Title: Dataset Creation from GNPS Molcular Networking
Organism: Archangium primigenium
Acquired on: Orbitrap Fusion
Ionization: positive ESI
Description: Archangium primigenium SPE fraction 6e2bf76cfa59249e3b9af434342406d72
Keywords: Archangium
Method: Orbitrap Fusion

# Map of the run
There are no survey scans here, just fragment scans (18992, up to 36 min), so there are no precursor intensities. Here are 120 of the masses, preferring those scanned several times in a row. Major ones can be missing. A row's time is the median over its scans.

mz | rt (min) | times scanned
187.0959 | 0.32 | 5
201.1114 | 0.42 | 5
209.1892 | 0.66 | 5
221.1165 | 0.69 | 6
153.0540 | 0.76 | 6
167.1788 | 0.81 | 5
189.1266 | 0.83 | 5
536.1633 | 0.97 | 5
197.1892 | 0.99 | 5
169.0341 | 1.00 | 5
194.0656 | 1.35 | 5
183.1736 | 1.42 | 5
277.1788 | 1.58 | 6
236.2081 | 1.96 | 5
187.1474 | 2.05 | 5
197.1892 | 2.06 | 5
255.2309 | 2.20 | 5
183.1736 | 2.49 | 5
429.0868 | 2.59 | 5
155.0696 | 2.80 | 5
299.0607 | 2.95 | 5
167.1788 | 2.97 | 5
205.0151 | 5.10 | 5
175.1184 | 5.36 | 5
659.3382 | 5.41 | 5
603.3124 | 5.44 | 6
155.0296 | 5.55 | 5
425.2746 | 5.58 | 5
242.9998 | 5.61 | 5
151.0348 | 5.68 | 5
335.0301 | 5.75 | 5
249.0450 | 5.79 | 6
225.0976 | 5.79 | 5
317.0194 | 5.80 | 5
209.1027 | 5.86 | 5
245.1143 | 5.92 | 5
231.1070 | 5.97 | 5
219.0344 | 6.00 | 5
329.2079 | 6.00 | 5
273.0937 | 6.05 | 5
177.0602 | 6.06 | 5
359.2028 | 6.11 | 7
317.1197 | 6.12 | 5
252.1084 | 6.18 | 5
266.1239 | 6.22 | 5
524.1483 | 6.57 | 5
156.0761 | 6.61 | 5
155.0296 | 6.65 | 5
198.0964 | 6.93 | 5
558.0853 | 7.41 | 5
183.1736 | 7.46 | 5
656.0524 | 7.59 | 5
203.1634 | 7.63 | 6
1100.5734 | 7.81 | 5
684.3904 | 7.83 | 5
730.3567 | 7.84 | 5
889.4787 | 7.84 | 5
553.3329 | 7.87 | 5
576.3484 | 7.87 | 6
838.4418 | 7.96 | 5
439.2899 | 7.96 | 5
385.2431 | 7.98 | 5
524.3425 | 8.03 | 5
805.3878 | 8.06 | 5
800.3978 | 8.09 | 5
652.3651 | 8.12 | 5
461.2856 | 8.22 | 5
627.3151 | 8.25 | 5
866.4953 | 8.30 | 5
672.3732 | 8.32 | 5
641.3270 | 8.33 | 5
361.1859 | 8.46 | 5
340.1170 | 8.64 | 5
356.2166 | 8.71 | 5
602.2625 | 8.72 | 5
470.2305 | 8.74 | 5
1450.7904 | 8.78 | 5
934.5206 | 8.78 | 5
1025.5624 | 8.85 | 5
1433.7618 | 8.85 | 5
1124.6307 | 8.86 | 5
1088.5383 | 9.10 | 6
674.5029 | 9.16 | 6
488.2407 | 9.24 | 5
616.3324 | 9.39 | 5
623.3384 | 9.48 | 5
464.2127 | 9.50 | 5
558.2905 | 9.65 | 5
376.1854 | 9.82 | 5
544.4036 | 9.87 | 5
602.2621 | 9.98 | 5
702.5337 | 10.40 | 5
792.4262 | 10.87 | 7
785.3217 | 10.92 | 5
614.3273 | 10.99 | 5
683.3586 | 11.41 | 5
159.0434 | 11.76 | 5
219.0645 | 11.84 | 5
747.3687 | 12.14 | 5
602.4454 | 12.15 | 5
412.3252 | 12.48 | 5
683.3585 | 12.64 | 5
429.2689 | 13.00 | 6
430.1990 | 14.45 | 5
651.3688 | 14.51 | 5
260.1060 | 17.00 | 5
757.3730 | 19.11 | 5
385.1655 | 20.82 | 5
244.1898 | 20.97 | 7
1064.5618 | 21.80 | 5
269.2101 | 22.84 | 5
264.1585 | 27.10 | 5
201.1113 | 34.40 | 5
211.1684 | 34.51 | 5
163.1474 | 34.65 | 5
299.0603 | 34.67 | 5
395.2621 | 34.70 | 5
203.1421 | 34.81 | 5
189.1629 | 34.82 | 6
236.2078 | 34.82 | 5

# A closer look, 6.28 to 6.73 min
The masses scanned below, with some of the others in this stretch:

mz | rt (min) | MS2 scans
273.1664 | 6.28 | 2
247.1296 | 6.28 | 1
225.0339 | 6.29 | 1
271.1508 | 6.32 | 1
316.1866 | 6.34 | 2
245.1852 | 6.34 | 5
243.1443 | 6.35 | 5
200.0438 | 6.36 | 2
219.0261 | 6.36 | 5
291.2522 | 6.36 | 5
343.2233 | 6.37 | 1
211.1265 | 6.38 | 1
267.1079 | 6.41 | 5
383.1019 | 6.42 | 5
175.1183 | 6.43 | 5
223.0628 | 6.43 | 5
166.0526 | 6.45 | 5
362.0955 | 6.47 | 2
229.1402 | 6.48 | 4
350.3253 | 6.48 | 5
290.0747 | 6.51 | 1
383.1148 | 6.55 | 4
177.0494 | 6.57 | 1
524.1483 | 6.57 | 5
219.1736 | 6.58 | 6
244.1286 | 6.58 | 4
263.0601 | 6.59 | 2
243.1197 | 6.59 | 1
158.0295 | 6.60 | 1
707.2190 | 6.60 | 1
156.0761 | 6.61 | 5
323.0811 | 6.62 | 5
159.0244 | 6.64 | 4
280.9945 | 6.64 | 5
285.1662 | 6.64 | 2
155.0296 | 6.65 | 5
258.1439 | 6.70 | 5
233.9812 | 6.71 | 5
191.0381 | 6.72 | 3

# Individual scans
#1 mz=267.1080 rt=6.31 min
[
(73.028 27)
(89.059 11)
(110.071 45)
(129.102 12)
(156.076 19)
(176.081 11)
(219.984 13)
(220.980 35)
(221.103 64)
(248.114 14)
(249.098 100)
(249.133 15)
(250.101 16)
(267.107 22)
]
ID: C11H15N4O4+; most likely C11H14N4O4 as [M+H]+. No structure assigned. Class: Carboxylic acids and derivatives.
Annotated peaks:
73.028 C3H5O2+
89.059 C4H9O2+
110.071 C5H8N3+
156.076 C6H10N3O2+
176.081 C9H10N3O+ (C2H5NO3 lost)
221.103 C10H13N4O2+ (CH2O2 lost)
249.098 C11H13N4O3+ (H2O lost)
267.107 C11H15N4O4+ precursor

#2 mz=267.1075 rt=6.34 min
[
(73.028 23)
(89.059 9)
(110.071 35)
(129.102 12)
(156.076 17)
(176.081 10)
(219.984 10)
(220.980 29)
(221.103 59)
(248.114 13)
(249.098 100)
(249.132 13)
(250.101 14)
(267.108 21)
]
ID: C11H15N4O4+; most likely C11H14N4O4 as [M+H]+. No structure assigned. Class: Carboxylic acids and derivatives.
Annotated peaks:
73.028 C3H5O2+
89.059 C4H9O2+
110.071 C5H8N3+
156.076 C6H10N3O2+
176.081 C9H10N3O+ (C2H5NO3 lost)
221.103 C10H13N4O2+ (CH2O2 lost)
249.098 C11H13N4O3+ (H2O lost)
267.108 C11H15N4O4+ precursor

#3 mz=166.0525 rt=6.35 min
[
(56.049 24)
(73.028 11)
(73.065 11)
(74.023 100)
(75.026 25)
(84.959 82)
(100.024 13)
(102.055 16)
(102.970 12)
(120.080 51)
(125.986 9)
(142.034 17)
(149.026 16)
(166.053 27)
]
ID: Likely Methionine sulfoxide, C[S+]([O-])CCC(N)C(=O)O (C5H11NO3S, [M+H]+).

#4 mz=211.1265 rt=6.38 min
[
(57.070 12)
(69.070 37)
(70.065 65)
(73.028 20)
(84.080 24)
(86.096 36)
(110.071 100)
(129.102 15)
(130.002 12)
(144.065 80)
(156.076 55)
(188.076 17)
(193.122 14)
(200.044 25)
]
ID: Fragments with one fitting formula: 86.096 C5H12N+, 84.080 C5H10N+, 70.065 C4H8N+, 69.070 C5H9+, 57.070 C4H9+.

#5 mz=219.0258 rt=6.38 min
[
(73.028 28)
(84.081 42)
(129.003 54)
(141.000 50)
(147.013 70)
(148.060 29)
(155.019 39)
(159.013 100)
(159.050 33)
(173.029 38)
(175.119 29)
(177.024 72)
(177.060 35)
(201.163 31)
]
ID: Fragments with one fitting formula: 73.028 C3H5O2+.

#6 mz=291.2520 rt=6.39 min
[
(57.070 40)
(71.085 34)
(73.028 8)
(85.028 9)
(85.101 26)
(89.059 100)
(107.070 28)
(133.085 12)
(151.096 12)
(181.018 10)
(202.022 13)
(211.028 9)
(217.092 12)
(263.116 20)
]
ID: Tentatively 2-[2-(2-decoxyethoxy)ethoxy]ethanol, CCCCCCCCCCOCCOCCOCCO or a related isomer (C16H34O4, [M+H]+).
Annotated peaks:
57.070 C4H9+
71.085 C5H11+
73.028 C3H5O2+
85.028 C4H5O2+
85.101 C6H13+
107.070 C4H11O3+
151.096 C6H15O4+

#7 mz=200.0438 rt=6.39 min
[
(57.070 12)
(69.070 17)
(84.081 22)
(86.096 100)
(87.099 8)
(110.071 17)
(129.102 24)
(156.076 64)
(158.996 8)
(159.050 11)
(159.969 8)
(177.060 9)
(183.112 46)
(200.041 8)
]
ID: Not annotated.

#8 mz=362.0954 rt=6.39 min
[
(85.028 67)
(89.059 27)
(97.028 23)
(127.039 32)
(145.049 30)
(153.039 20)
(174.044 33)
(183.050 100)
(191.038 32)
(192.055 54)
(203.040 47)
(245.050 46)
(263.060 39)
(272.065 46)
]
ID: Fragments with one fitting formula: 145.049 C6H9O4+, 127.039 C6H7O3+, 97.028 C5H5O2+, 89.059 C4H9O2+, 85.028 C4H5O2+.

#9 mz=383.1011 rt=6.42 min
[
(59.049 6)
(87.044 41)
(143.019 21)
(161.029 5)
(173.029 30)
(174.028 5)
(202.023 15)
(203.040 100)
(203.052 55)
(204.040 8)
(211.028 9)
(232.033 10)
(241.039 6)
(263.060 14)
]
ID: Mass differences fit C6H12O6 to 203.040. Fragments with one fitting formula: 87.044 C4H7O2+, 59.049 C3H7O+.

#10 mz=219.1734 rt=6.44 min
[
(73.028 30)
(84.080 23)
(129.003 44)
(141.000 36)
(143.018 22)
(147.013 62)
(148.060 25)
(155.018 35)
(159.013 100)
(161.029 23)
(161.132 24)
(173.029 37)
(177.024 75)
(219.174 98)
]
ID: Fragments with one fitting formula: 161.132 C12H17+.

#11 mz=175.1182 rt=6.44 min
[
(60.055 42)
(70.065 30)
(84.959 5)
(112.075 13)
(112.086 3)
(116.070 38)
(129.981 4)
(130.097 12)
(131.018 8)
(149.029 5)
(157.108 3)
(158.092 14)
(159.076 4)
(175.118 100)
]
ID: Arginine, C6H14N4O2, [M+H]+, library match (level 2). SMILES N=C(N)NCCCC(N)C(=O)O. Compound class: Organic acids and derivatives / Carboxylic acids and derivatives.
Annotated peaks:
70.065 C4H8N+
112.086 C5H10N3+ (CH5NO2 lost)
116.070 C5H10NO2+ (*CCCC(N)C(=O)O)
130.097 C5H12N3O+ (CH3NO lost)
157.108 C6H13N4O+ (H2O lost)
158.092 C6H12N3O2+ (NH3 lost)
175.118 C6H15N4O2+ precursor

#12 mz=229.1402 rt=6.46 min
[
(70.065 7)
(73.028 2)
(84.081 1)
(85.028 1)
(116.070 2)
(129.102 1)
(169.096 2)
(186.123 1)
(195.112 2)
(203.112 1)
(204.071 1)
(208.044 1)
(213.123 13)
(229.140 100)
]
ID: Fragments with one fitting formula: 169.096 C8H13N2O2+, 84.081 C5H10N+, 70.065 C4H8N+.

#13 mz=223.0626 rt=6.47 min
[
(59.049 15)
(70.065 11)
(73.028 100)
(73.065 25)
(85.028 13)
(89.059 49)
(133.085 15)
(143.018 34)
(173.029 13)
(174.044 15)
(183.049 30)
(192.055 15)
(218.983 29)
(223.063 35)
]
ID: Fragments with one fitting formula: 133.085 C6H13O3+, 89.059 C4H9O2+, 85.028 C4H5O2+, 73.065 C4H9O+, 73.028 C3H5O2+, 70.065 C4H8N+, 59.049 C3H7O+.

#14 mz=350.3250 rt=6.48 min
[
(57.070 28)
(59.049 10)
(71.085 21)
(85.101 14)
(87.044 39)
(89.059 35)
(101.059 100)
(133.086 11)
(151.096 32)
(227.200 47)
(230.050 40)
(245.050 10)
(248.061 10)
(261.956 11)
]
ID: C19H44NO4+; most likely C19H40O4 as [M+NH4]+. No structure assigned. Class: Organooxygen compounds. A better scan would help confirm this.
Structure candidates for C19H40O4 [M+NH4]+, most likely first:
0.37 2-[2-(2-tridecoxyethoxy)ethoxy]ethanol, CCCCCCCCCCCCCOCCOCCOCCO
0.04 2-[2-[2-(11-methyldodecoxy)ethoxy]ethoxy]ethanol, CC(C)CCCCCCCCCCOCCOCCOCCO
0.59 not listed
Annotated peaks:
57.070 C4H9+
59.049 C3H7O+
71.085 C5H11+
85.101 C6H13+
87.044 C4H7O2+
101.059 C5H9O2+
151.096 C6H15O4+

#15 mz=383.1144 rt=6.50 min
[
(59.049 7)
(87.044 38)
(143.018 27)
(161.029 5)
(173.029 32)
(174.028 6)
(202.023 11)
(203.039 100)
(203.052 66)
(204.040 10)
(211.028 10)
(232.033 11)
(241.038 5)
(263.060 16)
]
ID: Mass differences fit C6H12O6 to 203.052. Fragments with one fitting formula: 87.044 C4H7O2+, 59.049 C3H7O+. Ranked ion formulas (unconfirmed): C12H24NaO12+ 0.30.

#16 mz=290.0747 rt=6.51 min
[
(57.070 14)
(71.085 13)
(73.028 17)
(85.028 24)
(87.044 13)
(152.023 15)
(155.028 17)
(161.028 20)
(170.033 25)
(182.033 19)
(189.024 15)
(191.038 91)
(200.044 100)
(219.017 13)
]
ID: Fragments with one fitting formula: 87.044 C4H7O2+, 85.028 C4H5O2+, 73.028 C3H5O2+, 71.085 C5H11+, 57.070 C4H9+.

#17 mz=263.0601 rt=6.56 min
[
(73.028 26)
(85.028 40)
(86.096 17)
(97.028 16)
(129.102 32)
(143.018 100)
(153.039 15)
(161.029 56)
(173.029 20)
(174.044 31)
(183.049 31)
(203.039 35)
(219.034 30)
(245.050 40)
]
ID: Mass differences fit H2O to 245.050, C2H4O2 to 203.039. Fragments with one fitting formula: 73.028 C3H5O2+.

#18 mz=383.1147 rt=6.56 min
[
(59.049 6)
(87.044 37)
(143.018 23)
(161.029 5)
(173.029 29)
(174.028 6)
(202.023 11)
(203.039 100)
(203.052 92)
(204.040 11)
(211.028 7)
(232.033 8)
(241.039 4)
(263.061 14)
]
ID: Mass differences fit C6H12O6 to 203.052. Fragments with one fitting formula: 87.044 C4H7O2+, 59.049 C3H7O+. Ranked ion formulas (unconfirmed): C12H24NaO12+ 0.29.

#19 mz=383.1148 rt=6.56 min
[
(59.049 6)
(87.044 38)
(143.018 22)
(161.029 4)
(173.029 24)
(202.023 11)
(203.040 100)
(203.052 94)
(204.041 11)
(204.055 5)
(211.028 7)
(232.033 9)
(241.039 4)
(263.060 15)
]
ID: Mass differences fit C6H12O6 to 203.052. Fragments with one fitting formula: 87.044 C4H7O2+, 59.049 C3H7O+. Ranked ion formulas (unconfirmed): C12H24NaO12+ 0.28.

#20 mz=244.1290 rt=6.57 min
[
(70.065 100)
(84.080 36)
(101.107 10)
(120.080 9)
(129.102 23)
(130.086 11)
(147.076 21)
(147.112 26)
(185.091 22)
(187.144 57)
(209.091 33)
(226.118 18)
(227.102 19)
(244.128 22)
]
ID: [M+H]+ of C10H17N3O4; probably Pro-Gln, NC(=O)CCC(NC(=O)C1CCCN1)C(=O)O or a near isomer. A better scan would help confirm this.
Annotated peaks:
70.065 C4H8N+
84.080 C5H10N+
101.107 C5H13N2+
120.080 C8H10N+
129.102 C6H13N2O+
130.086 C6H12NO2+
147.076 C5H11N2O3+ (C5H7NO lost)
147.112 C6H15N2O2+ (C4H3NO2 lost)
185.091 C8H13N2O3+ (C2H5NO lost)
209.091 C10H13N2O3+ (H2O + NH3 lost)
226.118 C10H16N3O3+ (H2O lost)
227.102 C10H15N2O4+ (NH3 lost)
244.128 C10H18N3O4+ precursor

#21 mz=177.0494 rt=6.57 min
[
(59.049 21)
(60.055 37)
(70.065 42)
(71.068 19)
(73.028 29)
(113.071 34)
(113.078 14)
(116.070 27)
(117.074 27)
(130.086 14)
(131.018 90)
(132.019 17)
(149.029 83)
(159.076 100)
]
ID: Fragments with one fitting formula: 73.028 C3H5O2+.

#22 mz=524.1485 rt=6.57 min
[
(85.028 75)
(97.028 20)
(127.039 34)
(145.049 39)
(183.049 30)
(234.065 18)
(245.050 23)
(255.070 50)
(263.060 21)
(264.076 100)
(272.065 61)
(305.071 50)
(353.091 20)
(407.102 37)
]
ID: Fragments with one fitting formula: 145.049 C6H9O4+, 127.039 C6H7O3+, 97.028 C5H5O2+, 85.028 C4H5O2+.

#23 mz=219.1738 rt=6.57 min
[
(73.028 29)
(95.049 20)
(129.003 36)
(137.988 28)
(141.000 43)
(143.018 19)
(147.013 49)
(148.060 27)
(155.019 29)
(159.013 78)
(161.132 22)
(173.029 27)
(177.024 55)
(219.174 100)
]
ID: Fragments with one fitting formula: 161.132 C12H17+, 95.049 C6H7O+.

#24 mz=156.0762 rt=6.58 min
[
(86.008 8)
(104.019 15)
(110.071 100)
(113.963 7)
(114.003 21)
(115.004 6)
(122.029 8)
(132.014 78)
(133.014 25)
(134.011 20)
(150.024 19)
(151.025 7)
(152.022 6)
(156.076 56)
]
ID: C6H10N3O2+; most likely C6H9N3O2 as [M+H]+. No structure assigned. Much of the strong signal is not assigned to this ion.

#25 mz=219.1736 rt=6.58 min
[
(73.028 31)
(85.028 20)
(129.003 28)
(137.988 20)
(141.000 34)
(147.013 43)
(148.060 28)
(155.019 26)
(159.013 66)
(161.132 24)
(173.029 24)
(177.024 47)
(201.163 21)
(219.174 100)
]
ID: Mass differences fit H2O to 201.163. Fragments with one fitting formula: 161.132 C12H17+.

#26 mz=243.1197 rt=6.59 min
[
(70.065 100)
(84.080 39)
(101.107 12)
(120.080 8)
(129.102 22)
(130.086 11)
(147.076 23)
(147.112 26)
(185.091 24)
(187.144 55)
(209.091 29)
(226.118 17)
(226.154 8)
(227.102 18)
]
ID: Fragments with one fitting formula: 147.112 C6H15N2O2+, 120.080 C8H10N+, 101.107 C5H13N2+, 84.080 C5H10N+, 70.065 C4H8N+.

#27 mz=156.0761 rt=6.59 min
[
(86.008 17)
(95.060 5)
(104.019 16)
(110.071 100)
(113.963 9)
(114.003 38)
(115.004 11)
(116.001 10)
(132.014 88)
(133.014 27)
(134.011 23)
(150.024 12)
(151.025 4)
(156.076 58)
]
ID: C6H10N3O2+; most likely C6H9N3O2 as [M+H]+. No structure assigned. Much of the strong signal is not assigned to this ion.

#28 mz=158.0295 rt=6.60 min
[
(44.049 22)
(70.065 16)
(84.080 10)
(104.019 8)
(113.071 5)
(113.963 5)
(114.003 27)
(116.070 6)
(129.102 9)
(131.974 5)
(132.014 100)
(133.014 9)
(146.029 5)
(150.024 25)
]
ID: No annotation.

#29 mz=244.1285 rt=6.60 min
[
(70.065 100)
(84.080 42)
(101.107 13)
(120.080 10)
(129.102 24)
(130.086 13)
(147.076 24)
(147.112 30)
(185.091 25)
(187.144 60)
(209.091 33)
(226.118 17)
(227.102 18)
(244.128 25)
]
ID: [M+H]+ of C10H17N3O4; probably Pro-Gln, NC(=O)CCC(NC(=O)C1CCCN1)C(=O)O or a near isomer. Class: Carboxylic acids and derivatives.
Annotated peaks:
70.065 C4H8N+
84.080 C5H10N+
101.107 C5H13N2+
120.080 C8H10N+
129.102 C6H13N2O+
130.086 C6H12NO2+
147.076 C5H11N2O3+ (C5H7NO lost)
147.112 C6H15N2O2+ (C4H3NO2 lost)
185.091 C8H13N2O3+ (C2H5NO lost)
209.091 C10H13N2O3+ (H2O + NH3 lost)
226.118 C10H16N3O3+ (H2O lost)
227.102 C10H15N2O4+ (NH3 lost)
244.128 C10H18N3O4+ precursor

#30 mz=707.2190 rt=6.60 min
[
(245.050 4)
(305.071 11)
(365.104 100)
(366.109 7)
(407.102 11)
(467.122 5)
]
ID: Composition C24H44NaO22+; not identified further. Class: Organooxygen compounds.
Annotated peaks:
245.050 C6H13O10+
305.071 C8H17O12+
365.104 C12H22NaO11+
407.102 C12H23O15+
467.122 C14H27O17+

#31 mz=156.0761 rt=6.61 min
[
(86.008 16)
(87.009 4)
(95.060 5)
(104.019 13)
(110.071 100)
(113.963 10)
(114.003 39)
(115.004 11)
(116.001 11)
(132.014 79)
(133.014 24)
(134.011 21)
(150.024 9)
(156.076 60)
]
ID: C6H10N3O2+; most likely C6H9N3O2 as [M+H]+. No structure assigned. Much of the strong signal is not assigned to this ion.

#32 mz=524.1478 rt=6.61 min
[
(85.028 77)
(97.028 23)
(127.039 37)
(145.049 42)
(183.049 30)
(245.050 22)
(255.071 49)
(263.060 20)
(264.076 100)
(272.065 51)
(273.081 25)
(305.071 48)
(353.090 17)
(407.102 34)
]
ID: Fragments with one fitting formula: 145.049 C6H9O4+, 127.039 C6H7O3+, 97.028 C5H5O2+, 85.028 C4H5O2+.

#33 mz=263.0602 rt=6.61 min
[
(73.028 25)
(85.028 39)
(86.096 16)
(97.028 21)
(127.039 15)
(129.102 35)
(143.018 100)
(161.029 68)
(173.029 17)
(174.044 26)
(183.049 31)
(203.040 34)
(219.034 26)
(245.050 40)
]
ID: Mass differences fit H2O to 245.050, C2H4O2 to 203.040.

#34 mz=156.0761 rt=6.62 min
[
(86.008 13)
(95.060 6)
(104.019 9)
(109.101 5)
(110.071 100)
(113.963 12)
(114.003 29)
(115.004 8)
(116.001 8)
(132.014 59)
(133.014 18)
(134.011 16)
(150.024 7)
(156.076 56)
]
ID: C6H10N3O2+; most likely C6H9N3O2 as [M+H]+. No structure assigned.

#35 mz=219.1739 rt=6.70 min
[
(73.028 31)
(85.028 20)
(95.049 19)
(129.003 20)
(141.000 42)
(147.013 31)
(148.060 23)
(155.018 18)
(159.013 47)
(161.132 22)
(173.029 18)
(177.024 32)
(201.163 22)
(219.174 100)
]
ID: Mass differences fit H2O to 201.163. Fragments with one fitting formula: 161.132 C12H17+, 95.049 C6H7O+.

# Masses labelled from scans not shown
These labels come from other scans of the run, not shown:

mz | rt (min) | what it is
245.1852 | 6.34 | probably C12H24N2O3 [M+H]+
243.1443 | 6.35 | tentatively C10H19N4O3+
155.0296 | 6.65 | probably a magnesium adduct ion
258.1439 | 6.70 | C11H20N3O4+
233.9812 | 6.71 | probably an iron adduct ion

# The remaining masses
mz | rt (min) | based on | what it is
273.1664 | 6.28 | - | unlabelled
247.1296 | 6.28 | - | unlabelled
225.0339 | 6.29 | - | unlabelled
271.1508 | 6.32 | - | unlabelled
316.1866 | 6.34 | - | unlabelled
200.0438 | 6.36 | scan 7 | unlabelled
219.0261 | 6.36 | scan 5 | unlabelled
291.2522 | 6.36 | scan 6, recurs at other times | tentatively 2-[2-(2-decoxyethoxy)ethoxy]ethanol or an isomer, C16H34O4 [M+H]+, usually a lab contaminant (perhaps background, or a peak's tail)
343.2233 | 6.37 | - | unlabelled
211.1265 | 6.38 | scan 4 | unlabelled
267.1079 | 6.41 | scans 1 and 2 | probably C11H14N4O4 [M+H]+
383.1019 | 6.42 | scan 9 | unlabelled
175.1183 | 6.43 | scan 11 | putatively Arginine, C6H14N4O2 [M+H]+
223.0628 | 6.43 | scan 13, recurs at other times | unlabelled (perhaps background, or a peak's tail)
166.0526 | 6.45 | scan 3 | likely Methionine sulfoxide, C5H11NO3S [M+H]+
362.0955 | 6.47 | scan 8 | unlabelled
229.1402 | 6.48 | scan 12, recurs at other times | unlabelled (perhaps background, or a peak's tail)
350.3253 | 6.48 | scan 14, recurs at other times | probably C19H40O4 [M+NH4]+ (perhaps background, or a peak's tail)
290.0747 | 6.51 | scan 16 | unlabelled
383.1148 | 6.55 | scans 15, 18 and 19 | unlabelled
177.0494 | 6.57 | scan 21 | unlabelled
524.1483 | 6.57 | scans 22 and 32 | unlabelled
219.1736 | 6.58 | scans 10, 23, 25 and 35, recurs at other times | unlabelled (perhaps background, or a peak's tail)
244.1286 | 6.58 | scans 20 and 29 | likely Pro-Gln or an isomer, C10H17N3O4 [M+H]+
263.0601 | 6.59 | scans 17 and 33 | unlabelled
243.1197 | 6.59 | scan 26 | unlabelled
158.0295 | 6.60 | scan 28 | unlabelled
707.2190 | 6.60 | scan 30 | C24H44NaO22+
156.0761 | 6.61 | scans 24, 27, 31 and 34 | probably C6H9N3O2 [M+H]+ (the spectrum may be mixed)
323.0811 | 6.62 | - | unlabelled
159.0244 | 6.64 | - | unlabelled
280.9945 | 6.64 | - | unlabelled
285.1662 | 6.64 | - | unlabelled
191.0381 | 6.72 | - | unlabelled